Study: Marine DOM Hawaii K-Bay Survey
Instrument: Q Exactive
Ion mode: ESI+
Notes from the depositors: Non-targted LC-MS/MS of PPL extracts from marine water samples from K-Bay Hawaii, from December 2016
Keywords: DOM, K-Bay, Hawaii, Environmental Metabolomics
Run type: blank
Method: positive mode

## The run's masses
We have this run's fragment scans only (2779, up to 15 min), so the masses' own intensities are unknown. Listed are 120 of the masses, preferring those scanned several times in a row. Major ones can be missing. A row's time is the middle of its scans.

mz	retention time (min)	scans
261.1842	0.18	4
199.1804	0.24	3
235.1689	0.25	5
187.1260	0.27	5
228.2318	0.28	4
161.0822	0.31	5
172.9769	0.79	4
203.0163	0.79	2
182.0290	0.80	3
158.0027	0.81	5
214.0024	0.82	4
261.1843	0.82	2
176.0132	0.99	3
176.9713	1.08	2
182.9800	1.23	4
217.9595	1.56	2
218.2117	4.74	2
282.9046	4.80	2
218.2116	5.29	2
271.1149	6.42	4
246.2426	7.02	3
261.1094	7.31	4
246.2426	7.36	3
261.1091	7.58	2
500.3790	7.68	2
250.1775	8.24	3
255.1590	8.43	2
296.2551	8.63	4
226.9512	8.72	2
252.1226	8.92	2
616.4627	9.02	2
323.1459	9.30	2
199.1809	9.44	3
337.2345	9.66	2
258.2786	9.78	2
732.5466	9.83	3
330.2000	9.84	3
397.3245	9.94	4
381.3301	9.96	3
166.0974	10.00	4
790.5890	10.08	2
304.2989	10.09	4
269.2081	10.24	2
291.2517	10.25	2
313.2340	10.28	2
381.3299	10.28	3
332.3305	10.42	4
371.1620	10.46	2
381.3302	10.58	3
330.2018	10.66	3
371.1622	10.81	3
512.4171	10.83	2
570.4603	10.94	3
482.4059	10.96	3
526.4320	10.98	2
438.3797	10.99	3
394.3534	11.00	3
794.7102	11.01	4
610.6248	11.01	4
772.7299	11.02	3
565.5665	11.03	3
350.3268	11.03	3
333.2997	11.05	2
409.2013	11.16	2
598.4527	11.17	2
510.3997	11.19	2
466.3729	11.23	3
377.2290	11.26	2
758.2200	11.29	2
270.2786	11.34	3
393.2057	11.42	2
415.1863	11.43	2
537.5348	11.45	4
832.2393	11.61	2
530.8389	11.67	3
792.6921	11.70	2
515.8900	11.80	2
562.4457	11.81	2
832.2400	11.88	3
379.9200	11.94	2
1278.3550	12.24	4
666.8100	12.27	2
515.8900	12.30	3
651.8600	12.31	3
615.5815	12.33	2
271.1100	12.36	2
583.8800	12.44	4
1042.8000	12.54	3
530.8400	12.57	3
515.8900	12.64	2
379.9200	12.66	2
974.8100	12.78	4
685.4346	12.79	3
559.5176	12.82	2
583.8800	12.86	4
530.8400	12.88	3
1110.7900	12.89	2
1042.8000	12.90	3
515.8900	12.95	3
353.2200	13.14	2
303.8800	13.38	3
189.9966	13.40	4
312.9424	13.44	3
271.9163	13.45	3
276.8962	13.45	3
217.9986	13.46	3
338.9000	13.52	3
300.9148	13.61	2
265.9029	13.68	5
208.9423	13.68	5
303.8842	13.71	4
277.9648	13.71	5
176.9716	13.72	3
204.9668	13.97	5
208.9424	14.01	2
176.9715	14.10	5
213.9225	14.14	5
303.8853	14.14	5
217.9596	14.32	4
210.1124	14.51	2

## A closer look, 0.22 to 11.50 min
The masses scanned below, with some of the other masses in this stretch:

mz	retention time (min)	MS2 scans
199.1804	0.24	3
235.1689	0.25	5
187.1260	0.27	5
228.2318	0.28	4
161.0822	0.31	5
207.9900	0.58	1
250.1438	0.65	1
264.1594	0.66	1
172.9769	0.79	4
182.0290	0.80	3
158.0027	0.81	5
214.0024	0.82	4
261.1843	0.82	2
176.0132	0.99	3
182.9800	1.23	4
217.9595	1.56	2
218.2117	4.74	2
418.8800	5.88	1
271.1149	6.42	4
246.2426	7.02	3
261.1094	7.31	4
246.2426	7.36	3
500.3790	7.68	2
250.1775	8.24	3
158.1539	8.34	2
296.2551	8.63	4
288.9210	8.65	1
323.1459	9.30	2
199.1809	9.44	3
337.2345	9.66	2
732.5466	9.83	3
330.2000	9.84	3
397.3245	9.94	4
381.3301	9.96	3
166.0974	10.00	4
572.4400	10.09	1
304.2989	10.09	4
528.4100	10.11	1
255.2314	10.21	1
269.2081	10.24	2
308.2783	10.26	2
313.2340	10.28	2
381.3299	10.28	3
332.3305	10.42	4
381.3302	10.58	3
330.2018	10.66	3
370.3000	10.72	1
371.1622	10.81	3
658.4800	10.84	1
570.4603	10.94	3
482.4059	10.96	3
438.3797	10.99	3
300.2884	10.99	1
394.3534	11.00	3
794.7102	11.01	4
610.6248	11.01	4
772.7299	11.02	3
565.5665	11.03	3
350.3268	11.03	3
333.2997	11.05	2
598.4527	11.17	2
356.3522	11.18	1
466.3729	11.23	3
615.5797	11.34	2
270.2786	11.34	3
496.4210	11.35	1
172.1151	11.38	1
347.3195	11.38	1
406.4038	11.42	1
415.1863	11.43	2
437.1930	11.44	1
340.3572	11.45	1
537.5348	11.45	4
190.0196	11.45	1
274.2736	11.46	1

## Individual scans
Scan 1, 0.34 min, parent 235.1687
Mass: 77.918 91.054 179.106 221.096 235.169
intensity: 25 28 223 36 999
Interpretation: Likely formula C15H22O2 ([M+H]+, ion C15H23O2+). Confidence 0.91.
Fragment ions:
91.054 = C7H7+
179.106 = C11H15O2+ (C4H8 lost)
235.169 = precursor

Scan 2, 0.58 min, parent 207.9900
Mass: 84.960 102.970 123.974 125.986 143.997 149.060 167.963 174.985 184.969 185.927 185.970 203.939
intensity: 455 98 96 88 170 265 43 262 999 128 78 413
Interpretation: Likely inorganic or metal-containing ion. Confidence 0.80.

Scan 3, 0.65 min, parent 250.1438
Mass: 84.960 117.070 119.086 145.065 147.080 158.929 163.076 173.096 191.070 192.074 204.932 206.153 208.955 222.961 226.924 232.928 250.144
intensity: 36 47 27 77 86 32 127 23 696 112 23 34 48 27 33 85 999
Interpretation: Ion formula C14H20NO3+; adduct and structure open. Confidence 1.00.
Fragment ions:
117.070 = C9H9+
145.065 = C10H9O+
147.080 = C10H11O+
163.076 = C10H11O2+ (C4H9NO lost)
191.070 = C11H11O3+ (C3H9N lost)
206.153 = C13H20NO+ (CO2 lost)
250.144 = precursor

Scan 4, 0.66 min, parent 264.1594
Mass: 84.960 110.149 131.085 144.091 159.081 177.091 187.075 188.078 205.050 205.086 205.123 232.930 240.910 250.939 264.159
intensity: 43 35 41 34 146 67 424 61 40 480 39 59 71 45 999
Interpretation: Ion formula C15H22NO3+; adduct and structure open. Confidence 0.97.
Fragment ions:
131.085 = C10H11+
159.081 = C11H11O+
177.091 = C11H13O2+ (C4H9NO lost)
187.075 = C12H11O2+
205.086 = C12H13O3+ (C3H9N lost)
205.123 = C13H17O2+ (C2H5NO lost)
264.159 = precursor

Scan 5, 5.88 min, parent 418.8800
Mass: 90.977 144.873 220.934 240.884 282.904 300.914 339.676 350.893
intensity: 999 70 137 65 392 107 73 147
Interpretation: Likely inorganic or metal-containing ion. Confidence 0.80.

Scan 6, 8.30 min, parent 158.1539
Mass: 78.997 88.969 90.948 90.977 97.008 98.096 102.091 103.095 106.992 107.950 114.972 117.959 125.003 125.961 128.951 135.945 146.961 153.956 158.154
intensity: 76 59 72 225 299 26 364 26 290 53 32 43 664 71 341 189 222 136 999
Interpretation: Tentative composition C9H20NO+. Much of the strong signal is not assigned to this ion.

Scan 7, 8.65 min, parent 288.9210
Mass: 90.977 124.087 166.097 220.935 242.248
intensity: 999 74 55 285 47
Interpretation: Likely inorganic or metal-containing ion. Confidence 0.80.

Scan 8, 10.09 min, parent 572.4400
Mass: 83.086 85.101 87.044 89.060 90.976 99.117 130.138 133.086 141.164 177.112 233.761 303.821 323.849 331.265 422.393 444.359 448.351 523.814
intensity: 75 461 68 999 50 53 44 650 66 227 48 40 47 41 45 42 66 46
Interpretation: Likely formula C28H58O10 ([M+NH4]+, ion C28H62NO10+). Confidence 0.94. Class: Organooxygen compounds.
Fragment ions:
83.086 = C6H11+
85.101 = C6H13+
87.044 = C4H7O2+
89.060 = C4H9O2+
99.117 = C7H15+
133.086 = C6H13O3+
141.164 = C10H21+
177.112 = C8H17O4+
Possible structures for C28H58O10 [M+NH4]+ (probability):
0.53 CCCCCCCCCCOCCOCCOCCOCCOCCOCCOCCOCCOCCO
0.04 CC(C)CCCCCCCOCCOCCOCCOCCOCCOCCOCCOCCOCCO
0.43 none of these

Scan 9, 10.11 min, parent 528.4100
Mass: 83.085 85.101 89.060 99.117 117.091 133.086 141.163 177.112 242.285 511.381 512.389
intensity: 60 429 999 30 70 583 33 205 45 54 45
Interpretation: Likely formula C26H54O9 ([M+NH4]+, ion C26H58NO9+). Confidence 0.96. Class: Organooxygen compounds.
Fragment ions:
83.085 = C6H11+
85.101 = C6H13+
89.060 = C4H9O2+
117.091 = C6H13O2+
133.086 = C6H13O3+
177.112 = C8H17O4+
242.285 = C16H36N+
511.381 = C26H55O9+ (NH3 lost)
Possible structures for C26H54O9 [M+NH4]+ (probability):
0.47 CCCCCCCCCCOCCOCCOCCOCCOCCOCCOCCOCCO
0.08 CC(C)CCCCCCCOCCOCCOCCOCCOCCOCCOCCOCCO
0.04 CCCCCC(CCC)COCCOCCOCCOCCOCCOCCOCCOCCO
0.41 none of these

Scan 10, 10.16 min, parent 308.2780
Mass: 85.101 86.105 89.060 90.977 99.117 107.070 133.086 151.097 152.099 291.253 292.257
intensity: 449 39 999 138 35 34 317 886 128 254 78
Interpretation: Likely formula C16H34O4 ([M+NH4]+, ion C16H38NO4+). Confidence 0.96. Class: Organooxygen compounds.
Fragment ions:
85.101 = C6H13+
151.097 = C6H15O4+
291.253 = C16H35O4+ (NH3 lost)
Possible structures for C16H34O4 [M+NH4]+ (probability):
0.49 2-[2-(2-decoxyethoxy)ethoxy]ethanol, CCCCCCCCCCOCCOCCOCCO
0.14 2-[2-[2-(8-methylnonoxy)ethoxy]ethoxy]ethanol, CC(C)CCCCCCCOCCOCCOCCO
0.06 2-[2-[2-(3-methylnonoxy)ethoxy]ethoxy]ethanol, CCCCCCC(C)CCOCCOCCOCCO
0.04 2-[2-[2-(7-methylnonoxy)ethoxy]ethoxy]ethanol, CCC(C)CCCCCCOCCOCCOCCO
0.27 none of these

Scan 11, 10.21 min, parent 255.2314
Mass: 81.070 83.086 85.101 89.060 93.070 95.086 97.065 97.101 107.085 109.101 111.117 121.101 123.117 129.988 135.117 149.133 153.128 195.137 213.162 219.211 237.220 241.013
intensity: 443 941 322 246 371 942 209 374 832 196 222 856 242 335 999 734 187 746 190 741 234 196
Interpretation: Ion formula C16H31O2+; adduct and structure open. Confidence 1.00. Class: Fatty Acyls.
Fragment ions:
81.070 = C6H9+
83.086 = C6H11+
85.101 = C6H13+
93.070 = C7H9+
95.086 = C7H11+
97.065 = C6H9O+
97.101 = C7H13+
107.085 = C8H11+
109.101 = C8H13+
111.117 = C8H15+
121.101 = C9H13+
123.117 = C9H15+
135.117 = C10H15+
153.128 = C10H17O+
219.211 = C16H27+ (2 H2O lost)

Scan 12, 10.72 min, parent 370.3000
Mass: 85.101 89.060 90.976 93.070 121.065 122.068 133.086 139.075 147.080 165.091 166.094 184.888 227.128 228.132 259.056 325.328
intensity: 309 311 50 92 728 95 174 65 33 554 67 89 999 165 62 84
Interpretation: No annotation.

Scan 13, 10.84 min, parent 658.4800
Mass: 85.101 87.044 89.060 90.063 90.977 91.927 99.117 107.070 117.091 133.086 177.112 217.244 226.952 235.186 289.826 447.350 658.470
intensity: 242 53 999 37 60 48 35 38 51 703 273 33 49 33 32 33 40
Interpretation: No annotation.

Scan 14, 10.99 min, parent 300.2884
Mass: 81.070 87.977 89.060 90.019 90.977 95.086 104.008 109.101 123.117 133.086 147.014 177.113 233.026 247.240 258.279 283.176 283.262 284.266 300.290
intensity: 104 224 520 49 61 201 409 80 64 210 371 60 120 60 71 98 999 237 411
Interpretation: Ion formula C18H38NO2+; adduct and structure open. Confidence 0.93.
Fragment ions:
81.070 = C6H9+
95.086 = C7H11+
109.101 = C8H13+
123.117 = C9H15+
258.279 = C16H36NO+ (C2H2O lost)
283.262 = C18H35O2+ (NH3 lost)
300.290 = precursor

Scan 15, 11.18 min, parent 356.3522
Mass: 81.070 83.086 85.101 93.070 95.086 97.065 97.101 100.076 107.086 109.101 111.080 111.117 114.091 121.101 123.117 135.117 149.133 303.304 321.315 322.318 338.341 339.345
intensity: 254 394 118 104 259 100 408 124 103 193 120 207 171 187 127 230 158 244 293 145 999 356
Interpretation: Likely formula C22H45NO2 ([M+H]+, ion C22H46NO2+). Confidence 0.89.
Fragment ions:
81.070 = C6H9+
83.086 = C6H11+
85.101 = C6H13+
93.070 = C7H9+
95.086 = C7H11+
97.065 = C6H9O+
97.101 = C7H13+
100.076 = C5H10NO+
107.086 = C8H11+
109.101 = C8H13+
111.080 = C7H11O+
111.117 = C8H15+
114.091 = C6H12NO+
121.101 = C9H13+
123.117 = C9H15+
135.117 = C10H15+
149.133 = C11H17+
303.304 = C22H39+ (2 H2O + NH3 lost)
321.315 = C22H41O+ (H2O + NH3 lost)
338.341 = C22H44NO+ (H2O lost)

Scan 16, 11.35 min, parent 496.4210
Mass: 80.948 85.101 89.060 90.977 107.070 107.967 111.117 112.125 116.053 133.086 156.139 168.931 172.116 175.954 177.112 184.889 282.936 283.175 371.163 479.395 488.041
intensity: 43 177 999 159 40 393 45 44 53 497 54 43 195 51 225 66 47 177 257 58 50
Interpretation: Likely formula C26H54O7 ([M+NH4]+, ion C26H58NO7+). Confidence 0.95. Class: Organooxygen compounds.
Fragment ions:
85.101 = C6H13+
107.070 = C4H11O3+
111.117 = C8H15+
156.139 = C9H18NO+
283.175 = C12H27O7+
479.395 = C26H55O7+ (NH3 lost)
Possible structures for C26H54O7 [M+NH4]+ (probability):
0.49 3,6,9,12,15,18-Hexaoxadotriacontan-1-ol, CCCCCCCCCCCCCCOCCOCCOCCOCCOCCOCCO
0.51 none of these

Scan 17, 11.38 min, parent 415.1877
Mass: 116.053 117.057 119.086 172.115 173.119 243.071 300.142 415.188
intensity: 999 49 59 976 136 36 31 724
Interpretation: Likely formula C18H36N2OS3 ([M+Na]+, ion C18H36N2NaOS3+). Another ion of the same compound would help confirm this. Confidence 0.70.
Fragment ions:
116.053 = C5H10NS+
119.086 = C9H11+
172.115 = C9H18NS+
415.188 = precursor

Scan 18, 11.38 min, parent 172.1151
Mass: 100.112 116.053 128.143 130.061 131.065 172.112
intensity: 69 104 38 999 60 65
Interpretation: Tentative composition C9H18NS+. The call may need more than this one scan. Much of the strong signal is not assigned to this ion.

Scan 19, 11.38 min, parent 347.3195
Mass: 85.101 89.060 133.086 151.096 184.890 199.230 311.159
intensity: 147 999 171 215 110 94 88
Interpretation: Unassigned.

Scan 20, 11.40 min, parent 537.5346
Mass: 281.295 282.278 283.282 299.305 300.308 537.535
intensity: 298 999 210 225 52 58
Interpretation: Tentatively N-[2-(hexadecanoylamino)ethyl]hexadecanamide, CCCCCCCCCCCCCCCC(=O)NCCNC(=O)CCCCCCCCCCCCCCC or a related isomer (C34H68N2O2, [M+H]+). Confidence 0.68. Class: Fatty Acyls.
Fragment ions:
281.295 = C18H37N2+
282.278 = C18H36NO+
299.305 = C18H39N2O+
537.535 = precursor

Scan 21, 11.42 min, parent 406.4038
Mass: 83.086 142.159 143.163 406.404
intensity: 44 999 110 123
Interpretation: Ion formula C27H52NO+; adduct and structure open. Confidence 1.00. Class: Fatty Acyls.
Fragment ions:
83.086 = C6H11+
142.159 = C9H20N+
406.404 = precursor

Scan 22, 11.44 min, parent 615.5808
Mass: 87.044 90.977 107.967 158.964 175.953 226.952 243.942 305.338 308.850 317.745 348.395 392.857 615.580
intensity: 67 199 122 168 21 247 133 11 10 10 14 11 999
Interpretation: Likely inorganic or metal-containing ion. Confidence 0.80.

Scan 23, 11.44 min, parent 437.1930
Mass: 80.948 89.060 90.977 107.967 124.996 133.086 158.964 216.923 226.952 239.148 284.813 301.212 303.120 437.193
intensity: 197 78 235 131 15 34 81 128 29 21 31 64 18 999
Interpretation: Tentative composition C24H30NaO6+. The call may need more than this one scan.

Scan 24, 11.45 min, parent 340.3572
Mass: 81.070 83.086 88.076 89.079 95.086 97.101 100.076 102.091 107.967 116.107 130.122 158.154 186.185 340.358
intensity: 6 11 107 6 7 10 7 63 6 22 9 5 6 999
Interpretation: Tentatively Docosanamide, CCCCCCCCCCCCCCCCCCCCCC(N)=O or a related isomer (C22H45NO, [M+H]+). Confidence 0.66. Class: Fatty Acyls.
Fragment ions:
81.070 = C6H9+
83.086 = C6H11+
88.076 = C4H10NO+
95.086 = C7H11+
97.101 = C7H13+
100.076 = C5H10NO+
102.091 = C5H12NO+
116.107 = C6H14NO+
130.122 = C7H16NO+
158.154 = C9H20NO+
186.185 = C11H24NO+
340.358 = precursor

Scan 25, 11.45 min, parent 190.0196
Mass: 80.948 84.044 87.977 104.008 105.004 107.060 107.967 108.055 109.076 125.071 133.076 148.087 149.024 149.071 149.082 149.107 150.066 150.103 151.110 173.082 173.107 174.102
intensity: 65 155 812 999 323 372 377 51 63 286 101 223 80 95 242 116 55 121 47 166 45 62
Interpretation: Not annotated.

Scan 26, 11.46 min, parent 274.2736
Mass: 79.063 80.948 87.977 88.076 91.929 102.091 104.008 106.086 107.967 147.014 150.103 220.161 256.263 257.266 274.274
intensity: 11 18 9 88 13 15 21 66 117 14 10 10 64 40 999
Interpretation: Ion formula C16H36NO2+; adduct and structure open. Confidence 0.96.
Fragment ions:
88.076 = C4H10NO+
102.091 = C5H12NO+
106.086 = C4H12NO2+
256.263 = C16H34NO+ (H2O lost)
274.274 = precursor

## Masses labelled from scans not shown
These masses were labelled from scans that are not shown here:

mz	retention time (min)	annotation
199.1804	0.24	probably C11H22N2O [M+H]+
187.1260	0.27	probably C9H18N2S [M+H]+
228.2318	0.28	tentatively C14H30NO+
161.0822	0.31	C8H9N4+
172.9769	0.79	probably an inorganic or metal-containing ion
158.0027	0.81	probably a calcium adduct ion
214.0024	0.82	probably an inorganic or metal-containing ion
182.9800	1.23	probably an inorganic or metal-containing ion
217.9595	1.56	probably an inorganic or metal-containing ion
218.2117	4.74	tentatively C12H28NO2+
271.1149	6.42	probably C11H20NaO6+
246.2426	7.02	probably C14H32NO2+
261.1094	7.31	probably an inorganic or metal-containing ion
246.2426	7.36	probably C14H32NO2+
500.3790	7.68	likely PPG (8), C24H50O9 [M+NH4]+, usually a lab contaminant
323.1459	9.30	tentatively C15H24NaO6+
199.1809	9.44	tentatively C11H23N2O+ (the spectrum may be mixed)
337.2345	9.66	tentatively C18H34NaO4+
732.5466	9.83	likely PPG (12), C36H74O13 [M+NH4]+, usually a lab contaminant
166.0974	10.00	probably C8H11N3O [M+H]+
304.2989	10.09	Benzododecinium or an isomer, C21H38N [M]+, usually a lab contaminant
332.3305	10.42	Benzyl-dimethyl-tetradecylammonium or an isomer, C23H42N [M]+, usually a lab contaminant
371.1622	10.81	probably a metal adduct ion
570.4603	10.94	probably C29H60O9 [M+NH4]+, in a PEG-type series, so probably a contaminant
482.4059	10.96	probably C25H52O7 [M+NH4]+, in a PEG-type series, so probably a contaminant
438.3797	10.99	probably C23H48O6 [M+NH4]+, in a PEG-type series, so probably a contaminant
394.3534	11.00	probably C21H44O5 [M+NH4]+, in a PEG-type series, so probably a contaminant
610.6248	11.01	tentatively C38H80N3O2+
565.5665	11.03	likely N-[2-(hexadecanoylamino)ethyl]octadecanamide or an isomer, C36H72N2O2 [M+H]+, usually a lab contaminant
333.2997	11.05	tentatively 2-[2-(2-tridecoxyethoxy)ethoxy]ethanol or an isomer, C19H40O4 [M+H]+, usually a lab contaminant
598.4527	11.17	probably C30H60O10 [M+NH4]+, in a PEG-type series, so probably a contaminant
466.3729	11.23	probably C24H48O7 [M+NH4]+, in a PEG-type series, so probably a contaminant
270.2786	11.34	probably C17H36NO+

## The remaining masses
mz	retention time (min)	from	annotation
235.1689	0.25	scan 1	probably C15H22O2 [M+H]+
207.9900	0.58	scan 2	probably an inorganic or metal-containing ion
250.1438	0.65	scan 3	C14H20NO3+
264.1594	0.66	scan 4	C15H22NO3+
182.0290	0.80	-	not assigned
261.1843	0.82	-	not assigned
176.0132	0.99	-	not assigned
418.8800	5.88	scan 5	probably an inorganic or metal-containing ion
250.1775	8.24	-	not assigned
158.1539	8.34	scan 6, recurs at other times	tentatively C9H20NO+ (the spectrum may be mixed) (perhaps background, or a peak's tail)
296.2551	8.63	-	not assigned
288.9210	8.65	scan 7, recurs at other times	probably an inorganic or metal-containing ion (perhaps background, or a peak's tail)
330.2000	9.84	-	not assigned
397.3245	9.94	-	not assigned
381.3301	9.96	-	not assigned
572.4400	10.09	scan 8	probably C28H58O10 [M+NH4]+, in a PEG-type series, so probably a contaminant
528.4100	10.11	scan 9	probably C26H54O9 [M+NH4]+, in a PEG-type series, so probably a contaminant
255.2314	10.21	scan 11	C16H31O2+
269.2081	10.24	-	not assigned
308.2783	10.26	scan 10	probably C16H34O4 [M+NH4]+, in a PEG-type series, so probably a contaminant
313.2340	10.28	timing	probably [M+Na]+ of the molecule that gives 308.2783 (C16H34O4), in a PEG-type series, so probably a contaminant
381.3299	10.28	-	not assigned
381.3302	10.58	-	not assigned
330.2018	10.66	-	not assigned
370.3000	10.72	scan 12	not assigned
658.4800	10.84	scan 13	not assigned
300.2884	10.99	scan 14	C18H38NO2+
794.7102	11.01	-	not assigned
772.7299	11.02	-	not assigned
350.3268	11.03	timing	probably [M+NH4]+ of the molecule that gives 333.2997 (tentatively 2-[2-(2-tridecoxyethoxy)ethoxy]ethanol or an isomer), usually a lab contaminant
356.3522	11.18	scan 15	probably C22H45NO2 [M+H]+
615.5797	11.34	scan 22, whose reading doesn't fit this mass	not assigned
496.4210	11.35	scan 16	probably C26H54O7 [M+NH4]+
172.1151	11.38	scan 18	tentatively C9H18NS+ (the spectrum may be mixed)
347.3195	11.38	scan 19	not assigned
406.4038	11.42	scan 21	C27H52NO+
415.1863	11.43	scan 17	probably C18H36N2OS3 [M+Na]+
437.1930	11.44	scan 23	tentatively C24H30NaO6+
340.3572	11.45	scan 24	tentatively Docosanamide or an isomer, C22H45NO [M+H]+, usually a lab contaminant
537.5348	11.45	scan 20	tentatively N-[2-(hexadecanoylamino)ethyl]hexadecanamide or an isomer, C34H68N2O2 [M+H]+, usually a lab contaminant
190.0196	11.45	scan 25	not assigned
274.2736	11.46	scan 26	C16H36NO2+

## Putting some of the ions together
- At 10.26 min, 2 masses probably come from one molecule, C16H34O4, in a PEG-type series, so probably a contaminant: 308.2783 [M+NH4]+ and 313.2340 [M+Na]+.
- At 11.05 min, 2 masses probably come from one molecule, tentatively 2-[2-(2-tridecoxyethoxy)ethoxy]ethanol or an isomer (C19H40O4), usually a lab contaminant: 333.2997 [M+H]+ and 350.3268 [M+NH4]+.